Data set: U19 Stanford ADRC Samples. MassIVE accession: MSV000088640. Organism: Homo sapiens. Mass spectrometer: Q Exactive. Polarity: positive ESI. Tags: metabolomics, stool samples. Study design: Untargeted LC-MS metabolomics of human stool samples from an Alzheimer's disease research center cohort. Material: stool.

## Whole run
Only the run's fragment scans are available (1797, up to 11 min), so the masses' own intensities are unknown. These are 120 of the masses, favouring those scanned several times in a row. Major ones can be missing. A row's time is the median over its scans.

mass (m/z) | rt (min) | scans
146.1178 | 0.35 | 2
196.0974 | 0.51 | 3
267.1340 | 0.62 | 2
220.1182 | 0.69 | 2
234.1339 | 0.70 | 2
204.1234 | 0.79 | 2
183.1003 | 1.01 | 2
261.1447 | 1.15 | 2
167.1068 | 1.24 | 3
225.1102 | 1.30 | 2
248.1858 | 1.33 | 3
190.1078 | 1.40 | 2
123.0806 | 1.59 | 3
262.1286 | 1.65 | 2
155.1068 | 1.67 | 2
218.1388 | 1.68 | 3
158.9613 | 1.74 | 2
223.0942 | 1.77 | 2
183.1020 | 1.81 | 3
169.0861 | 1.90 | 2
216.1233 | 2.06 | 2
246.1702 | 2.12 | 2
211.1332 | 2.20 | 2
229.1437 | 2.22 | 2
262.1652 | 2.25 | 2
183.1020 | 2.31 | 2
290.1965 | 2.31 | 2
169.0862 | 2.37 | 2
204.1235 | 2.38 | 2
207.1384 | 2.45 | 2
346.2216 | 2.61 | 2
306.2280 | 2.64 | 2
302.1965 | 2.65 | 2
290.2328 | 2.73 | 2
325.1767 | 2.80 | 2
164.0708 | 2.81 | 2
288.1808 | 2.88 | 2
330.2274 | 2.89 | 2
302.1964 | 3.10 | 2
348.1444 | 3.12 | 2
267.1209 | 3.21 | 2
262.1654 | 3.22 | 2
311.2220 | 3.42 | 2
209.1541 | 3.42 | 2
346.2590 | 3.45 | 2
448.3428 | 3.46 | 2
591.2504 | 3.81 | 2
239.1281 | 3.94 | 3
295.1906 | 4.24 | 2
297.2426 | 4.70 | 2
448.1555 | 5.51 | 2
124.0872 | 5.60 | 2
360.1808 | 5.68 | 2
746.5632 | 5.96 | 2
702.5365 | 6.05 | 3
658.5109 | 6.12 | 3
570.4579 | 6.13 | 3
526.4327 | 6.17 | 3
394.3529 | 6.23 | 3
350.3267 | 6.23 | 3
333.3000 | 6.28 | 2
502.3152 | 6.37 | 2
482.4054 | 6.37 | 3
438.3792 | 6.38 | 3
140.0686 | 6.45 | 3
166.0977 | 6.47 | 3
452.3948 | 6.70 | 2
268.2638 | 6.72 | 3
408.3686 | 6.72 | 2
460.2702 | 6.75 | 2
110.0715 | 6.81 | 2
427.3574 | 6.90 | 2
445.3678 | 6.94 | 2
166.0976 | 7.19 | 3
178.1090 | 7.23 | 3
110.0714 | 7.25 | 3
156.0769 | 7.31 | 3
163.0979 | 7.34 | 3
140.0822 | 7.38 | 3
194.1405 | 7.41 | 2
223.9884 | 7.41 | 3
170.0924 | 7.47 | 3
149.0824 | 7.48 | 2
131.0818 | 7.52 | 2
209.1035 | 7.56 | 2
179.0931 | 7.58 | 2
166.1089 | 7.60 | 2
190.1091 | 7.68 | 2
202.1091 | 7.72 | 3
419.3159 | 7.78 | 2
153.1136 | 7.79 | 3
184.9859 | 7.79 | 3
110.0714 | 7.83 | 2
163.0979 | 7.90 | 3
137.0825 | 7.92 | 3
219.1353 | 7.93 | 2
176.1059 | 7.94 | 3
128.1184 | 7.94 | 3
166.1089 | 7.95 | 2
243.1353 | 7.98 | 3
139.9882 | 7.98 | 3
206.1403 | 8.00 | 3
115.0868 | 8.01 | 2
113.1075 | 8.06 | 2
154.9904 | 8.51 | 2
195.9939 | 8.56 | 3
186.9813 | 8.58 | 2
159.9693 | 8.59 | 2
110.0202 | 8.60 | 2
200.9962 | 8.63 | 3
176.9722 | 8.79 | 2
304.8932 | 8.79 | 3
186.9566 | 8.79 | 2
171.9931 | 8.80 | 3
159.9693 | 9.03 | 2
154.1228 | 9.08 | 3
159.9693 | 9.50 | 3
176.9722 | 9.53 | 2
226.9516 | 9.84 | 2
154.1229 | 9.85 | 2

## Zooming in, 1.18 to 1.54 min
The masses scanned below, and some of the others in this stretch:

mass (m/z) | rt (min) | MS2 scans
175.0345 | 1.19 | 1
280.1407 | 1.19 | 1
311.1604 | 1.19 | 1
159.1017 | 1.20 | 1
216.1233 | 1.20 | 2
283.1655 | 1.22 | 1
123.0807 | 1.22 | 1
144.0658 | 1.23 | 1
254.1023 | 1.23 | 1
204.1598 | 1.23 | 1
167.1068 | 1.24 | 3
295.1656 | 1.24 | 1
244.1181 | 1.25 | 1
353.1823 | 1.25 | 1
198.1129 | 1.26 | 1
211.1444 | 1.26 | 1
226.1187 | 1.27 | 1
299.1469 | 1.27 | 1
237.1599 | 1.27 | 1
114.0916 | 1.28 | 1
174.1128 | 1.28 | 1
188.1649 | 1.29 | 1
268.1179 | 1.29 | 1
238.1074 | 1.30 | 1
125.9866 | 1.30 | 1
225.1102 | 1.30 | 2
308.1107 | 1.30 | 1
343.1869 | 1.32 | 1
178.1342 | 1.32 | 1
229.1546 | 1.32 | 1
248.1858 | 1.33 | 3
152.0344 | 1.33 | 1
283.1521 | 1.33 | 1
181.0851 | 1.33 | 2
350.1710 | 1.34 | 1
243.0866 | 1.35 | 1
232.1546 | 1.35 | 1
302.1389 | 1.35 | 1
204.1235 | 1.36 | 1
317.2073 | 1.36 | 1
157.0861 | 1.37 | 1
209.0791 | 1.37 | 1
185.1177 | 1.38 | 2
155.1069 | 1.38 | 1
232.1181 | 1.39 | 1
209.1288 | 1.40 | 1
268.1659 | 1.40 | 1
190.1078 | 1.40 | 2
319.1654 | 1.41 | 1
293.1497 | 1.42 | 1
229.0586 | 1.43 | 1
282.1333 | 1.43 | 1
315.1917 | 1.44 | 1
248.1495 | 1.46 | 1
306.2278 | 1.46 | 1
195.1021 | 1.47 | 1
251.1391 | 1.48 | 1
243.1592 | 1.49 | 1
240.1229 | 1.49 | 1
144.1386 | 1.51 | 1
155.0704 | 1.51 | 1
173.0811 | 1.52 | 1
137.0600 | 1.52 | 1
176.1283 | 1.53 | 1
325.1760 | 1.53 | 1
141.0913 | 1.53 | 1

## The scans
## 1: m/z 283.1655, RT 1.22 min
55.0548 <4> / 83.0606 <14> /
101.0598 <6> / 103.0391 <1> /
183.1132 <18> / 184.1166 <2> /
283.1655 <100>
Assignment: Tentative composition C14H23N2O4+. (p = 0.62).
Structure candidates for C14H23N2O4 [M]+, most likely first: 16% Cc1n(CCCCC(=O)O)cc[n+]1CCCCC(=O)O (in silico); 84% none of these
Peak formulas, by exact mass: 283.1655 = precursor; 183.1132 = C9H15N2O2+; 103.0391 = C4H7O3+; 101.0598 = C5H9O2+; 83.0606 = C4H7N2+; 55.0548 = C4H7+

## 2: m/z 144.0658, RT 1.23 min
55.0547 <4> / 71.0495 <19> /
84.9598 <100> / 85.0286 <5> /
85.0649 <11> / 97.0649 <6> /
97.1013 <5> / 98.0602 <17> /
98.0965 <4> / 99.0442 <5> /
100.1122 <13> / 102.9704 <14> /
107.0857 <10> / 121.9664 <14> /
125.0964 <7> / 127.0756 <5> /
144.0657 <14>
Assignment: Ion formula C6H10NO3+; adduct and structure open. Another ion of the same compound would help confirm this. Much of the strong signal is not assigned to this ion.

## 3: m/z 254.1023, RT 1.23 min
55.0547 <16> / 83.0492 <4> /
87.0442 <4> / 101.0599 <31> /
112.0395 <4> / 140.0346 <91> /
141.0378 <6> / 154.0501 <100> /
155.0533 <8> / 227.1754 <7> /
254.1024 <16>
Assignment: Ion formula C12H16NO5+; adduct and structure open. (p = 0.99). Class: Pyridines and derivatives.
Peak formulas, by exact mass: 254.1024 = precursor; 154.0501 = C7H8NO3+; 140.0346 = C6H6NO3+; 112.0395 = C5H6NO2+; 101.0599 = C5H9O2+; 87.0442 = C4H7O2+; 83.0492 = C5H7O+; 55.0547 = C4H7+

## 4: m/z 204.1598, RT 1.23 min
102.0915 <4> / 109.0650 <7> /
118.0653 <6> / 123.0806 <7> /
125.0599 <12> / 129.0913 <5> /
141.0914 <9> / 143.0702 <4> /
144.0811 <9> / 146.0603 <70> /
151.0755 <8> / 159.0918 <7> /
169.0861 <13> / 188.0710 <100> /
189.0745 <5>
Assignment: Tentative composition C10H22NO3+. The call may need more than this one scan. Much of the strong signal is not assigned to this ion.

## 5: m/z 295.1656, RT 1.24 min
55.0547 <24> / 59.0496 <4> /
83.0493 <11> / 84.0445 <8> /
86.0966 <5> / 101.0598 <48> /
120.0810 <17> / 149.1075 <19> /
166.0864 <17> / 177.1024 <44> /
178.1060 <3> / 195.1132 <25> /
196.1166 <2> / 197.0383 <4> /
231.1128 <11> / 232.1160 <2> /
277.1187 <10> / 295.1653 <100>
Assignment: Ion formula C15H23N2O4+; adduct and structure open. (p = 0.95).
Peak formulas, by exact mass: 295.1653 = precursor; 231.1128 = C13H15N2O2+; 195.1132 = C10H15N2O2+; 177.1024 = C10H13N2O+; 166.0864 = C9H12NO2+; 149.1075 = C9H13N2+; 120.0810 = C8H10N+; 101.0598 = C5H9O2+; 86.0966 = C5H12N+; 84.0445 = C4H6NO+; 83.0493 = C5H7O+; 59.0496 = C3H7O+; 55.0547 = C4H7+

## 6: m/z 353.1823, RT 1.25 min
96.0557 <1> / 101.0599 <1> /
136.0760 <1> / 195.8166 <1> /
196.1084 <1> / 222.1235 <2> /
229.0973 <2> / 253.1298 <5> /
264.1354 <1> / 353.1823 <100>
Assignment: Tentative composition C16H25N4O5+. (p = 0.68).
Structure candidates for C16H24N4O5 [M+H]+, most likely first: 11% CCOC(=O)c1cnc(N2CCN(C(=O)OC(C)(C)C)CC2)[nH]c1=O; 89% none of these
Peak formulas, by exact mass: 353.1823 = precursor; 264.1354 = C13H18N3O3+; 253.1298 = C11H17N4O3+; 229.0973 = C13H13N2O2+; 222.1235 = C11H16N3O2+; 196.1084 = C9H14N3O2+; 136.0760 = C8H10NO+; 101.0599 = C5H9O2+; 96.0557 = C4H6N3+

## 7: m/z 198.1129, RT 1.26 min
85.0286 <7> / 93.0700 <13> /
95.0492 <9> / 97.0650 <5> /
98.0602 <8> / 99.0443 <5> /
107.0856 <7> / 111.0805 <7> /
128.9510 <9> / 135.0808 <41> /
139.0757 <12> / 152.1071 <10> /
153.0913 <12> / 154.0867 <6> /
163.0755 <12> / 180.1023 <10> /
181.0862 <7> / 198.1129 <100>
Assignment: Ion formula C10H16NO3+; adduct and structure open. (p = 1.00).
Peak formulas, by exact mass: 198.1129 = precursor; 181.0862 = C10H13O3+; 180.1023 = C10H14NO2+; 163.0755 = C10H11O2+; 154.0867 = C8H12NO2+; 153.0913 = C9H13O2+; 152.1071 = C9H14NO+; 139.0757 = C8H11O2+; 135.0808 = C9H11O+; 111.0805 = C7H11O+; 107.0856 = C8H11+; 99.0443 = C5H7O2+; 98.0602 = C5H8NO+; 97.0650 = C6H9O+; 95.0492 = C6H7O+; 93.0700 = C7H9+; 85.0286 = C4H5O2+

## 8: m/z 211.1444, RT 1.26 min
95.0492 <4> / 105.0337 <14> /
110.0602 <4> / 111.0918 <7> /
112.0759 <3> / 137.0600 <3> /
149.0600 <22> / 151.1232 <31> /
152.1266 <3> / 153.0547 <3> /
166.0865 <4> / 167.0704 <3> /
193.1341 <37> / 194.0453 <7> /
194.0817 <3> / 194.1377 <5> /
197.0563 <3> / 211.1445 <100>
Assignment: C11H19N2O2+; most likely C11H18N2O2 as [M+H]+. No structure assigned. (p = 0.72).
Peak formulas, by exact mass: 211.1445 = precursor; 193.1341 = C11H17N2O+; 166.0865 = C9H12NO2+; 151.1232 = C9H15N2+; 137.0600 = C8H9O2+; 112.0759 = C6H10NO+; 111.0918 = C6H11N2+; 110.0602 = C6H8NO+; 105.0337 = C7H5O+; 95.0492 = C6H7O+

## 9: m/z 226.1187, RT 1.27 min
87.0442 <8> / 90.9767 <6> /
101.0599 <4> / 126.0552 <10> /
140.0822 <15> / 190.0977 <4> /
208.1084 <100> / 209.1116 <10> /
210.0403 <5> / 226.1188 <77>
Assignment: C10H16N3O3+; most likely C10H15N3O3 as [M+H]+. No structure assigned. (p = 0.93).
Peak formulas, by exact mass: 226.1188 = precursor; 208.1084 = C10H14N3O2+; 190.0977 = C10H12N3O+; 140.0822 = C6H10N3O+; 126.0552 = C6H8NO2+; 101.0599 = C5H9O2+; 87.0442 = C4H7O2+

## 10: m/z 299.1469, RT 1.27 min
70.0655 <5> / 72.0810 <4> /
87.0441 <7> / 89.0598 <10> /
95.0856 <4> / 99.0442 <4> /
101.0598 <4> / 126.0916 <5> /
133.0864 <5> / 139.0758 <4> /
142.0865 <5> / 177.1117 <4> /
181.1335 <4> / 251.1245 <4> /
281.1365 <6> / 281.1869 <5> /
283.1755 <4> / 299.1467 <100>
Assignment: Precursor loses H2O to 281.1365. Small ions: 142.0865 C7H12NO2+, 133.0864 C6H13O3+, 126.0916 C7H12NO+, 101.0598 C5H9O2+, 99.0442 C5H7O2+, 95.0856 C7H11+, 89.0598 C4H9O2+, 87.0441 C4H7O2+, 72.0810 C4H10N+, 70.0655 C4H8N+.

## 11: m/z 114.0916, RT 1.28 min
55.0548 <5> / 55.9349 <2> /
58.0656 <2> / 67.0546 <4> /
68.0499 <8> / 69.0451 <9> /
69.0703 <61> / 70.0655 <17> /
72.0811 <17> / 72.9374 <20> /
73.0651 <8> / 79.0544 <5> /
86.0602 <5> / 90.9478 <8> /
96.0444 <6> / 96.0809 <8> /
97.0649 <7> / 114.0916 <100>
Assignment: C6H12NO+; most likely C6H11NO as [M+H]+. No structure assigned. (p = 0.78).
Structure candidates for C6H11NO [M+H]+, most likely first: 25% Caprolactam, OC1=NCCCCC1; 5% 3-iminohexan-2-one, CCCC(=N)C(C)=O; 70% none of these
Peak formulas, by exact mass: 114.0916 = precursor; 97.0649 = C6H9O+; 96.0809 = C6H10N+; 86.0602 = C4H8NO+; 79.0544 = C6H7+; 73.0651 = C4H9O+; 72.0811 = C4H10N+; 70.0655 = C4H8N+; 69.0703 = C5H9+; 68.0499 = C4H6N+; 67.0546 = C5H7+; 58.0656 = C3H8N+; 55.0548 = C4H7+

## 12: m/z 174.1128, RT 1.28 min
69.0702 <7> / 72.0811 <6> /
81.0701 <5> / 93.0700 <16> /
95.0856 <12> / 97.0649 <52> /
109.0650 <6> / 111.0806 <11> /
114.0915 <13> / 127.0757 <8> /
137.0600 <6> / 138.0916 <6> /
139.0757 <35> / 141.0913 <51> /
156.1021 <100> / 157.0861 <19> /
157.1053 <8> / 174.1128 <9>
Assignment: Ion formula C8H16NO3+; adduct and structure open. (p = 0.94).
Peak formulas, by exact mass: 174.1128 = precursor; 157.0861 = C8H13O3+; 156.1021 = C8H14NO2+; 139.0757 = C8H11O2+; 138.0916 = C8H12NO+; 127.0757 = C7H11O2+; 114.0915 = C6H12NO+; 111.0806 = C7H11O+; 109.0650 = C7H9O+; 97.0649 = C6H9O+; 95.0856 = C7H11+; 93.0700 = C7H9+; 81.0701 = C6H9+; 72.0811 = C4H10N+; 69.0702 = C5H9+

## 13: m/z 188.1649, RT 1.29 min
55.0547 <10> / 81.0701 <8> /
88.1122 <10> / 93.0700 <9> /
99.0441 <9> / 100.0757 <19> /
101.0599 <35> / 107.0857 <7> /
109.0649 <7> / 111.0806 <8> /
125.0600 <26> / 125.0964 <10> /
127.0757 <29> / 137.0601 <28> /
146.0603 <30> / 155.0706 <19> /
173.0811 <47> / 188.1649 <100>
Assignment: C10H22NO2+; most likely C10H21NO2 as [M+H]+. No structure assigned. Much of the strong signal is not assigned to this ion.

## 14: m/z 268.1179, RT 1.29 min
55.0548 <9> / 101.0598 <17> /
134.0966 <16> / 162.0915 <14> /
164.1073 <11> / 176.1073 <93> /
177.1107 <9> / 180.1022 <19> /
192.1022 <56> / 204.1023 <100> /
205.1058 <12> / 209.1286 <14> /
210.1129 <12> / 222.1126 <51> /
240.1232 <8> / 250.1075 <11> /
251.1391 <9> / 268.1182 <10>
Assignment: Ion formula C13H18NO5+; adduct and structure open. (p = 0.99).
Peak formulas, by exact mass: 268.1182 = precursor; 250.1075 = C13H16NO4+; 240.1232 = C12H18NO4+; 222.1126 = C12H16NO3+; 210.1129 = C11H16NO3+; 204.1023 = C12H14NO2+; 192.1022 = C11H14NO2+; 180.1022 = C10H14NO2+; 176.1073 = C11H14NO+; 164.1073 = C10H14NO+; 162.0915 = C10H12NO+; 134.0966 = C9H12N+; 101.0598 = C5H9O2+; 55.0548 = C4H7+

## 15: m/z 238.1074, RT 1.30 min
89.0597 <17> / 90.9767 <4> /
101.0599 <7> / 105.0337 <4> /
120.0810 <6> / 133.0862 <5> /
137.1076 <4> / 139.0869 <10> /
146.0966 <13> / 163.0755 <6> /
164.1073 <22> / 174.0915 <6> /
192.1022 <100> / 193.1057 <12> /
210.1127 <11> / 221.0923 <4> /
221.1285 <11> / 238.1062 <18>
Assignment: C12H16NO4+; most likely C12H15NO4 as [M+H]+. No structure assigned. (p = 0.71).
Structure candidates for C12H15NO4 [M+H]+, most likely first: 5% CC1OC(=O)Cn2c(C=O)ccc2C(O)C1C; 5% Cc1ccc(C=O)n1CCCCC(=O)C(=O)O (in silico); 4% CC1OC(=O)C(n2c(C=O)ccc2CO)C1C; 86% none of these
Peak formulas, by exact mass: 238.1062 = precursor; 210.1127 = C11H16NO3+; 192.1022 = C11H14NO2+; 174.0915 = C11H12NO+; 164.1073 = C10H14NO+; 163.0755 = C10H11O2+; 146.0966 = C10H12N+; 133.0862 = C6H13O3+; 120.0810 = C8H10N+; 105.0337 = C7H5O+; 101.0599 = C5H9O2+; 89.0597 = C4H9O2+

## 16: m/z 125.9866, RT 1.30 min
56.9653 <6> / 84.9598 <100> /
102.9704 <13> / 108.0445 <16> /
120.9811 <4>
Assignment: Likely calcium adduct ion: CaC3H4NO2+. (p = 0.65)

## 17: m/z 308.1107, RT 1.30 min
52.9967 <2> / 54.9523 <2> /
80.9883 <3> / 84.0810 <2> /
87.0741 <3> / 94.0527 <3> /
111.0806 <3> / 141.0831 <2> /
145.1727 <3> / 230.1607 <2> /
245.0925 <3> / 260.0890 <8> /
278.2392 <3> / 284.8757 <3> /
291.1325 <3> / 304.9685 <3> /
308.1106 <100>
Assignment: Tentative composition C13H19NNaO6+. A better scan would help confirm this.

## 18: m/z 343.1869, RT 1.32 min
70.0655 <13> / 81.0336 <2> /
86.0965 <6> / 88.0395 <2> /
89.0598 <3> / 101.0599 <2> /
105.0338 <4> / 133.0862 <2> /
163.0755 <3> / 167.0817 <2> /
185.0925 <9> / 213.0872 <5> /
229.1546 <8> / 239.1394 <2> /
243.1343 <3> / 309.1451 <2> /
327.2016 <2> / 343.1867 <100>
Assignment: Tentative composition C16H27N2O6+. (p = 0.63).
Peak formulas, by exact mass: 343.1867 = precursor; 309.1451 = C15H21N2O5+; 243.1343 = C11H19N2O4+; 239.1394 = C12H19N2O3+; 229.1546 = C11H21N2O3+; 213.0872 = C9H13N2O4+; 185.0925 = C8H13N2O3+; 167.0817 = C8H11N2O2+; 163.0755 = C10H11O2+; 133.0862 = C6H13O3+; 105.0338 = C7H5O+; 101.0599 = C5H9O2+; 89.0598 = C4H9O2+; 88.0395 = C3H6NO2+; 86.0965 = C5H12N+; 81.0336 = C5H5O+; 70.0655 = C4H8N+

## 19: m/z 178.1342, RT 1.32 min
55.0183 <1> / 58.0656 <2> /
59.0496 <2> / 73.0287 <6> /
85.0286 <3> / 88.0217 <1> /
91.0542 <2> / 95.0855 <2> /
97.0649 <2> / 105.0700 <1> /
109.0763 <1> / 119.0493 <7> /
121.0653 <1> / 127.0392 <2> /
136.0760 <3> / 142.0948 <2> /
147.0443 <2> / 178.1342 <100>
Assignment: Small ions: 121.0653 C8H9O+, 109.0763 C6H9N2+, 105.0700 C8H9+, 95.0855 C7H11+, 91.0542 C7H7+, 58.0656 C3H8N+.

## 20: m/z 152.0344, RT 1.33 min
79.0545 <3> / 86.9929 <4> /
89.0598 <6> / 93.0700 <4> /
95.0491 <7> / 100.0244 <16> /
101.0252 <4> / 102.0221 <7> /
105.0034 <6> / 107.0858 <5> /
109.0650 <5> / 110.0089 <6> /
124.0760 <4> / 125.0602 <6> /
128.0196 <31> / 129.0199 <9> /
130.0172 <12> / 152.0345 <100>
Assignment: Small ions: 89.0598 C4H9O2+.

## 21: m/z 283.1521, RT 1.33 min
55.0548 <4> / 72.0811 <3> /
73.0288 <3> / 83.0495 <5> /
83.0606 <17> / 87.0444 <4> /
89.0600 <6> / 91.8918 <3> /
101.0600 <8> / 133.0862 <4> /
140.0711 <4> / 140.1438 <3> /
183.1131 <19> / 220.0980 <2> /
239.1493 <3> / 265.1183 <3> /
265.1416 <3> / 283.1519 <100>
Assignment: Tentative composition C13H24NaO5+. The call may need more than this one scan.

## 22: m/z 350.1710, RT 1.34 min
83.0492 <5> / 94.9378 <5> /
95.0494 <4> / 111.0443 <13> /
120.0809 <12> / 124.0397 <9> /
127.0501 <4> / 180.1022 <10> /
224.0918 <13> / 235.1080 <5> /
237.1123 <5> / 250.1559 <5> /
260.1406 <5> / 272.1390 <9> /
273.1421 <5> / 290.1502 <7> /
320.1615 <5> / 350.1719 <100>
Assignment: Tentative composition C17H24N3O5+. A better scan would help confirm this. (p = 0.72).
Structure candidates for C17H23N3O5 [M+H]+, most likely first: 24% CC(=O)Nc1c([N+](=O)[O-])cc2c(c1N1CCCC1)CC(O)C(C)(C)O2; 76% none of these
Peak formulas, by exact mass: 350.1719 = precursor; 320.1615 = C16H22N3O4+; 290.1502 = C15H20N3O3+; 272.1390 = C15H18N3O2+; 260.1406 = C14H18N3O2+; 250.1559 = C13H20N3O2+; 237.1123 = C13H17O4+; 235.1080 = C12H15N2O3+; 224.0918 = C11H14NO4+; 180.1022 = C10H14NO2+; 127.0501 = C5H7N2O2+; 124.0397 = C6H6NO2+; 120.0809 = C8H10N+; 111.0443 = C6H7O2+; 95.0494 = C6H7O+; 83.0492 = C5H7O+

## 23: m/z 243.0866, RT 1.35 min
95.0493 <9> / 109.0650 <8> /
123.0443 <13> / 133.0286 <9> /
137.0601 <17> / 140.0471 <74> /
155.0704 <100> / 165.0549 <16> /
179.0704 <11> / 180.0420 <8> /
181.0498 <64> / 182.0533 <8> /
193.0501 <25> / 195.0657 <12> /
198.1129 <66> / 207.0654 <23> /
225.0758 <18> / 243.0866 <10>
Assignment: C11H15O6+; most likely C11H14O6 as [M+H]+. No structure assigned. (p = 0.96). Class: Organooxygen compounds.
Structure candidates for C11H14O6 [M+H]+, most likely first: 44% 2,3-dihydroxy-1-(4-hydroxy-3,5-dimethoxyphenyl)propan-1-one, COc1cc(C(=O)C(O)CO)cc(OC)c1O; 56% none of these
Peak formulas, by exact mass: 243.0866 = precursor; 225.0758 = C11H13O5+; 207.0654 = C11H11O4+; 195.0657 = C10H11O4+; 193.0501 = C10H9O4+; 181.0498 = C9H9O4+; 179.0704 = C10H11O3+; 165.0549 = C9H9O3+; 155.0704 = C8H11O3+; 140.0471 = C7H8O3+•; 137.0601 = C8H9O2+; 133.0286 = C8H5O2+; 123.0443 = C7H7O2+; 109.0650 = C7H9O+; 95.0493 = C6H7O+

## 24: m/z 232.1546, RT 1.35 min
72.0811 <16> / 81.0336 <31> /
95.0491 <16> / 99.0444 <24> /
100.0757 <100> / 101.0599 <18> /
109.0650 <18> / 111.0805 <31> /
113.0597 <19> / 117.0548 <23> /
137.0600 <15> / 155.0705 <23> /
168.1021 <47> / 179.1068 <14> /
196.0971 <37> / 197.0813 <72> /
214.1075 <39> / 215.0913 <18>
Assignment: Ion formula C11H22NO4+; adduct and structure open. (p = 0.93).
Peak formulas, by exact mass: 179.1068 = C11H15O2+; 168.1021 = C9H14NO2+; 155.0705 = C8H11O3+; 137.0600 = C8H9O2+; 117.0548 = C5H9O3+; 113.0597 = C6H9O2+; 111.0805 = C7H11O+; 109.0650 = C7H9O+; 101.0599 = C5H9O2+; 100.0757 = C5H10NO+; 99.0444 = C5H7O2+; 95.0491 = C6H7O+; 81.0336 = C5H5O+; 72.0811 = C4H10N+

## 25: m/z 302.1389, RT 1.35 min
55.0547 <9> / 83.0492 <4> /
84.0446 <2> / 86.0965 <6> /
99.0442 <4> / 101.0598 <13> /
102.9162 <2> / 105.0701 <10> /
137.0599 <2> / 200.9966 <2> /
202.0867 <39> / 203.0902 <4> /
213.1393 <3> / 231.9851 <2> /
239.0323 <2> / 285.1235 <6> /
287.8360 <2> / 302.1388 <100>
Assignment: Tentative composition C17H20NO4+. (p = 0.73).
Peak formulas, by exact mass: 302.1388 = precursor; 202.0867 = C12H12NO2+; 137.0599 = C8H9O2+; 105.0701 = C8H9+; 101.0598 = C5H9O2+; 99.0442 = C5H7O2+; 86.0965 = C5H12N+; 84.0446 = C4H6NO+; 83.0492 = C5H7O+; 55.0547 = C4H7+

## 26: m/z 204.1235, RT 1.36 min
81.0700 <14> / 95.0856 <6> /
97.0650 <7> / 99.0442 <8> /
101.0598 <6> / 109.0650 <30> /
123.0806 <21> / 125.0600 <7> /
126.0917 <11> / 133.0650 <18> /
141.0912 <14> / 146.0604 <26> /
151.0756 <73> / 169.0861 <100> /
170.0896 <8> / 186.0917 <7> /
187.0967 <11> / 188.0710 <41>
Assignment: C9H18NO4+; most likely C9H14O4 as [M+NH4]+. No structure assigned. (p = 0.95).
Peak formulas, by exact mass: 187.0967 = C9H15O4+; 169.0861 = C9H13O3+; 151.0756 = C9H11O2+; 141.0912 = C8H13O2+; 133.0650 = C9H9O+; 125.0600 = C7H9O2+; 123.0806 = C8H11O+; 109.0650 = C7H9O+; 101.0598 = C5H9O2+; 99.0442 = C5H7O2+; 97.0650 = C6H9O+; 95.0856 = C7H11+; 81.0700 = C6H9+

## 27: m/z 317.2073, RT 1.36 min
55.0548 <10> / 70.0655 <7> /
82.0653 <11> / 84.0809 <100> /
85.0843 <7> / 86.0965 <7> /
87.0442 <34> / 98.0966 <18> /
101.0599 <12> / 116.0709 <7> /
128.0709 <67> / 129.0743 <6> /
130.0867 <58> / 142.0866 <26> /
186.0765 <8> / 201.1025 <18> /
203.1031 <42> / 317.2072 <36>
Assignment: C15H29N2O5+; most likely C15H28N2O5 as [M+H]+. No structure assigned. (p = 0.86).
Peak formulas, by exact mass: 317.2072 = precursor; 203.1031 = C8H15N2O4+; 201.1025 = C12H13N2O+; 186.0765 = C8H12NO4+; 142.0866 = C7H12NO2+; 130.0867 = C6H12NO2+; 128.0709 = C6H10NO2+; 116.0709 = C5H10NO2+; 101.0599 = C5H9O2+; 98.0966 = C6H12N+; 87.0442 = C4H7O2+; 86.0965 = C5H12N+; 84.0809 = C5H10N+; 82.0653 = C5H8N+; 70.0655 = C4H8N+; 55.0548 = C4H7+

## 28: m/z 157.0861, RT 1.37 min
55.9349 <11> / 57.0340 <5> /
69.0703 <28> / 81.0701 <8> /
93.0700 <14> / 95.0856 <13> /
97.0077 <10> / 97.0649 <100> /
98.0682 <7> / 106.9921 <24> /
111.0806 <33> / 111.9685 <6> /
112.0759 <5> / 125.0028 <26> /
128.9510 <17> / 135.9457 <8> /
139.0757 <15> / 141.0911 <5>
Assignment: C8H13O3+; most likely C8H12O3 as [M+H]+. No structure assigned. (p = 0.75).
Peak formulas, by exact mass: 139.0757 = C8H11O2+; 111.0806 = C7H11O+; 97.0649 = C6H9O+; 95.0856 = C7H11+; 93.0700 = C7H9+; 81.0701 = C6H9+; 69.0703 = C5H9+; 57.0340 = C3H5O+

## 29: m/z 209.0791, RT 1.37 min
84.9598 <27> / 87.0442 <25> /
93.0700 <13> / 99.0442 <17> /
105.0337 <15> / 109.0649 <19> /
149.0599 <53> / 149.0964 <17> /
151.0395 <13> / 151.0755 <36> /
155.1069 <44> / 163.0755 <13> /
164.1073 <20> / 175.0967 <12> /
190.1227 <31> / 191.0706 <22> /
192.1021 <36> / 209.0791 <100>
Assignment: Elutes with scan 26, and the two masses fit one molecule, C9H14O4, as [M+NH4]+ there and [M+Na]+ here. So this ion is probably C9H14NaO4+.

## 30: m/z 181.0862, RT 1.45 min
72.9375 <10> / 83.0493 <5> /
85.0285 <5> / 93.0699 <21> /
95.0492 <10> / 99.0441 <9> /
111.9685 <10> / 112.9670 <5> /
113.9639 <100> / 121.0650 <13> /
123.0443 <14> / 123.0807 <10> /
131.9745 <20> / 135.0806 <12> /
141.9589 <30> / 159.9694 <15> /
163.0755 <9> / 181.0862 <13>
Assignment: Tentative composition C10H13O3+. Much of the strong signal is not assigned to this ion.

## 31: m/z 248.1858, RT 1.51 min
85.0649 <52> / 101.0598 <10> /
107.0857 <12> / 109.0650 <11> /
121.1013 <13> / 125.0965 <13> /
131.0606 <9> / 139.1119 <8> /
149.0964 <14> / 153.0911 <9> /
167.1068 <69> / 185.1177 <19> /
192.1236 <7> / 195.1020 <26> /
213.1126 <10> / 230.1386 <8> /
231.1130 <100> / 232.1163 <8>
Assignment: Tentative composition C12H26NO4+. (p = 0.65).
Peak formulas, by exact mass: 192.1236 = C8H18NO4+; 185.1177 = C10H17O3+; 167.1068 = C10H15O2+; 153.0911 = C9H13O2+; 149.0964 = C10H13O+; 139.1119 = C9H15O+; 125.0965 = C8H13O+; 121.1013 = C9H13+; 109.0650 = C7H9O+; 107.0857 = C8H11+; 101.0598 = C5H9O2+; 85.0649 = C5H9O+

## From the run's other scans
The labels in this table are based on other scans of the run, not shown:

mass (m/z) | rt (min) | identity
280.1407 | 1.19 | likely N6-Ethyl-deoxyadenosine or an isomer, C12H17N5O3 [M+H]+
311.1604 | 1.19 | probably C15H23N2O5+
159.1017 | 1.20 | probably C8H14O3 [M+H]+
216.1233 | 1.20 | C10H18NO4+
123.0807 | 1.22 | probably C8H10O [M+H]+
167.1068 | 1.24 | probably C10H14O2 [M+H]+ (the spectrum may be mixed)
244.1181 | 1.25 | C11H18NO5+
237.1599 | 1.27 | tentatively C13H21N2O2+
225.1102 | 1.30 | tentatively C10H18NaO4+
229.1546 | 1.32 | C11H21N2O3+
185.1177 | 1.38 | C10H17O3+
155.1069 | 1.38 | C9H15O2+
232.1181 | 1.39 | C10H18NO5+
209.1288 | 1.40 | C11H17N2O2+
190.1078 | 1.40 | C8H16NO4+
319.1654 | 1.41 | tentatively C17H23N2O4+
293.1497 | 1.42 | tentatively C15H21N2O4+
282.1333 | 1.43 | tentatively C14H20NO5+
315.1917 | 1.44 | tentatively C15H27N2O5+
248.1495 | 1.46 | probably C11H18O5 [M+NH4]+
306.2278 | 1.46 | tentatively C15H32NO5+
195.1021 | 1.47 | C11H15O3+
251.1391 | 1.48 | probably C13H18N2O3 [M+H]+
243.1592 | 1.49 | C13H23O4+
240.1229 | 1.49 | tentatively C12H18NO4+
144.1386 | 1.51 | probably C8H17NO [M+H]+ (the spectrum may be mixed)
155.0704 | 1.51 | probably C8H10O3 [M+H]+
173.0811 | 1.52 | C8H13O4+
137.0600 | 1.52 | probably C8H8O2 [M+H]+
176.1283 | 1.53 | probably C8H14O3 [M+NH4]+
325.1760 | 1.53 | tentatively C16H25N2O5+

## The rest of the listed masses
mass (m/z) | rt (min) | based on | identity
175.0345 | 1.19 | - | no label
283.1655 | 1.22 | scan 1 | tentatively C14H23N2O4+
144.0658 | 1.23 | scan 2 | probably C6H10NO3+ (the spectrum may be mixed)
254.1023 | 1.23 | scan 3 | C12H16NO5+
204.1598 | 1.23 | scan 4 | tentatively C10H22NO3+ (the spectrum may be mixed)
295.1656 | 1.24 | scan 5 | C15H23N2O4+
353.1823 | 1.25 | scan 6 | tentatively C16H25N4O5+
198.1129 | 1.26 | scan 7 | C10H16NO3+
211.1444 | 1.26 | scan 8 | probably C11H18N2O2 [M+H]+
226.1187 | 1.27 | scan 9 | probably C10H15N3O3 [M+H]+
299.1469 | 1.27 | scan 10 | no label
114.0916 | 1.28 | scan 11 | probably C6H11NO [M+H]+
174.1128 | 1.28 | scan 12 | C8H16NO3+
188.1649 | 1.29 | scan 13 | probably C10H21NO2 [M+H]+ (the spectrum may be mixed)
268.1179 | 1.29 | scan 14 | C13H18NO5+
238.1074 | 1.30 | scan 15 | probably C12H15NO4 [M+H]+
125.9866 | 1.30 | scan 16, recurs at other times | probably a calcium adduct ion (perhaps background, or a peak's tail)
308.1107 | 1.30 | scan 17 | tentatively C13H19NNaO6+
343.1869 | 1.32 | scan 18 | tentatively C16H27N2O6+
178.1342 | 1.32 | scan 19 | no label
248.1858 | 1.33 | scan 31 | tentatively C12H26NO4+
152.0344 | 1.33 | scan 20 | no label
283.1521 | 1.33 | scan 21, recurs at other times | tentatively C13H24NaO5+ (perhaps background, or a peak's tail)
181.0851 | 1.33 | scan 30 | tentatively C10H13O3+ (the spectrum may be mixed)
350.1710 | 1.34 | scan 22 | tentatively C17H24N3O5+
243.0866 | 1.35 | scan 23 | probably C11H14O6 [M+H]+
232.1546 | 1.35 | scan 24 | C11H22NO4+
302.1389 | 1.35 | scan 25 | tentatively C17H20NO4+
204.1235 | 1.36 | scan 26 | probably C9H14O4 [M+NH4]+
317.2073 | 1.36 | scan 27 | probably C15H28N2O5 [M+H]+
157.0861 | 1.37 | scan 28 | probably C8H12O3 [M+H]+
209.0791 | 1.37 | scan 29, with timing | probably [M+Na]+ of the molecule that gives 204.1235 (C9H14O4)
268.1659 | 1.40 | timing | probably [M+NH4]+ of the molecule that gives 251.1391 (C13H18N2O3)
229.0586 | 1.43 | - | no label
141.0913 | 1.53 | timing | probably [M+H-H2O]+ of the molecule that gives 176.1283 (C8H14O3)

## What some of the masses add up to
- At 1.36 min, 2 masses probably come from one molecule, C9H14O4: 204.1235 [M+NH4]+ and 209.0791 [M+Na]+.
- At 1.48 min, 2 masses probably come from one molecule, C13H18N2O3: 251.1391 [M+H]+ and 268.1659 [M+NH4]+.
- At 1.53 min, 2 masses probably come from one molecule, C8H14O3: 176.1283 [M+NH4]+ and 141.0913 [M+H-H2O]+.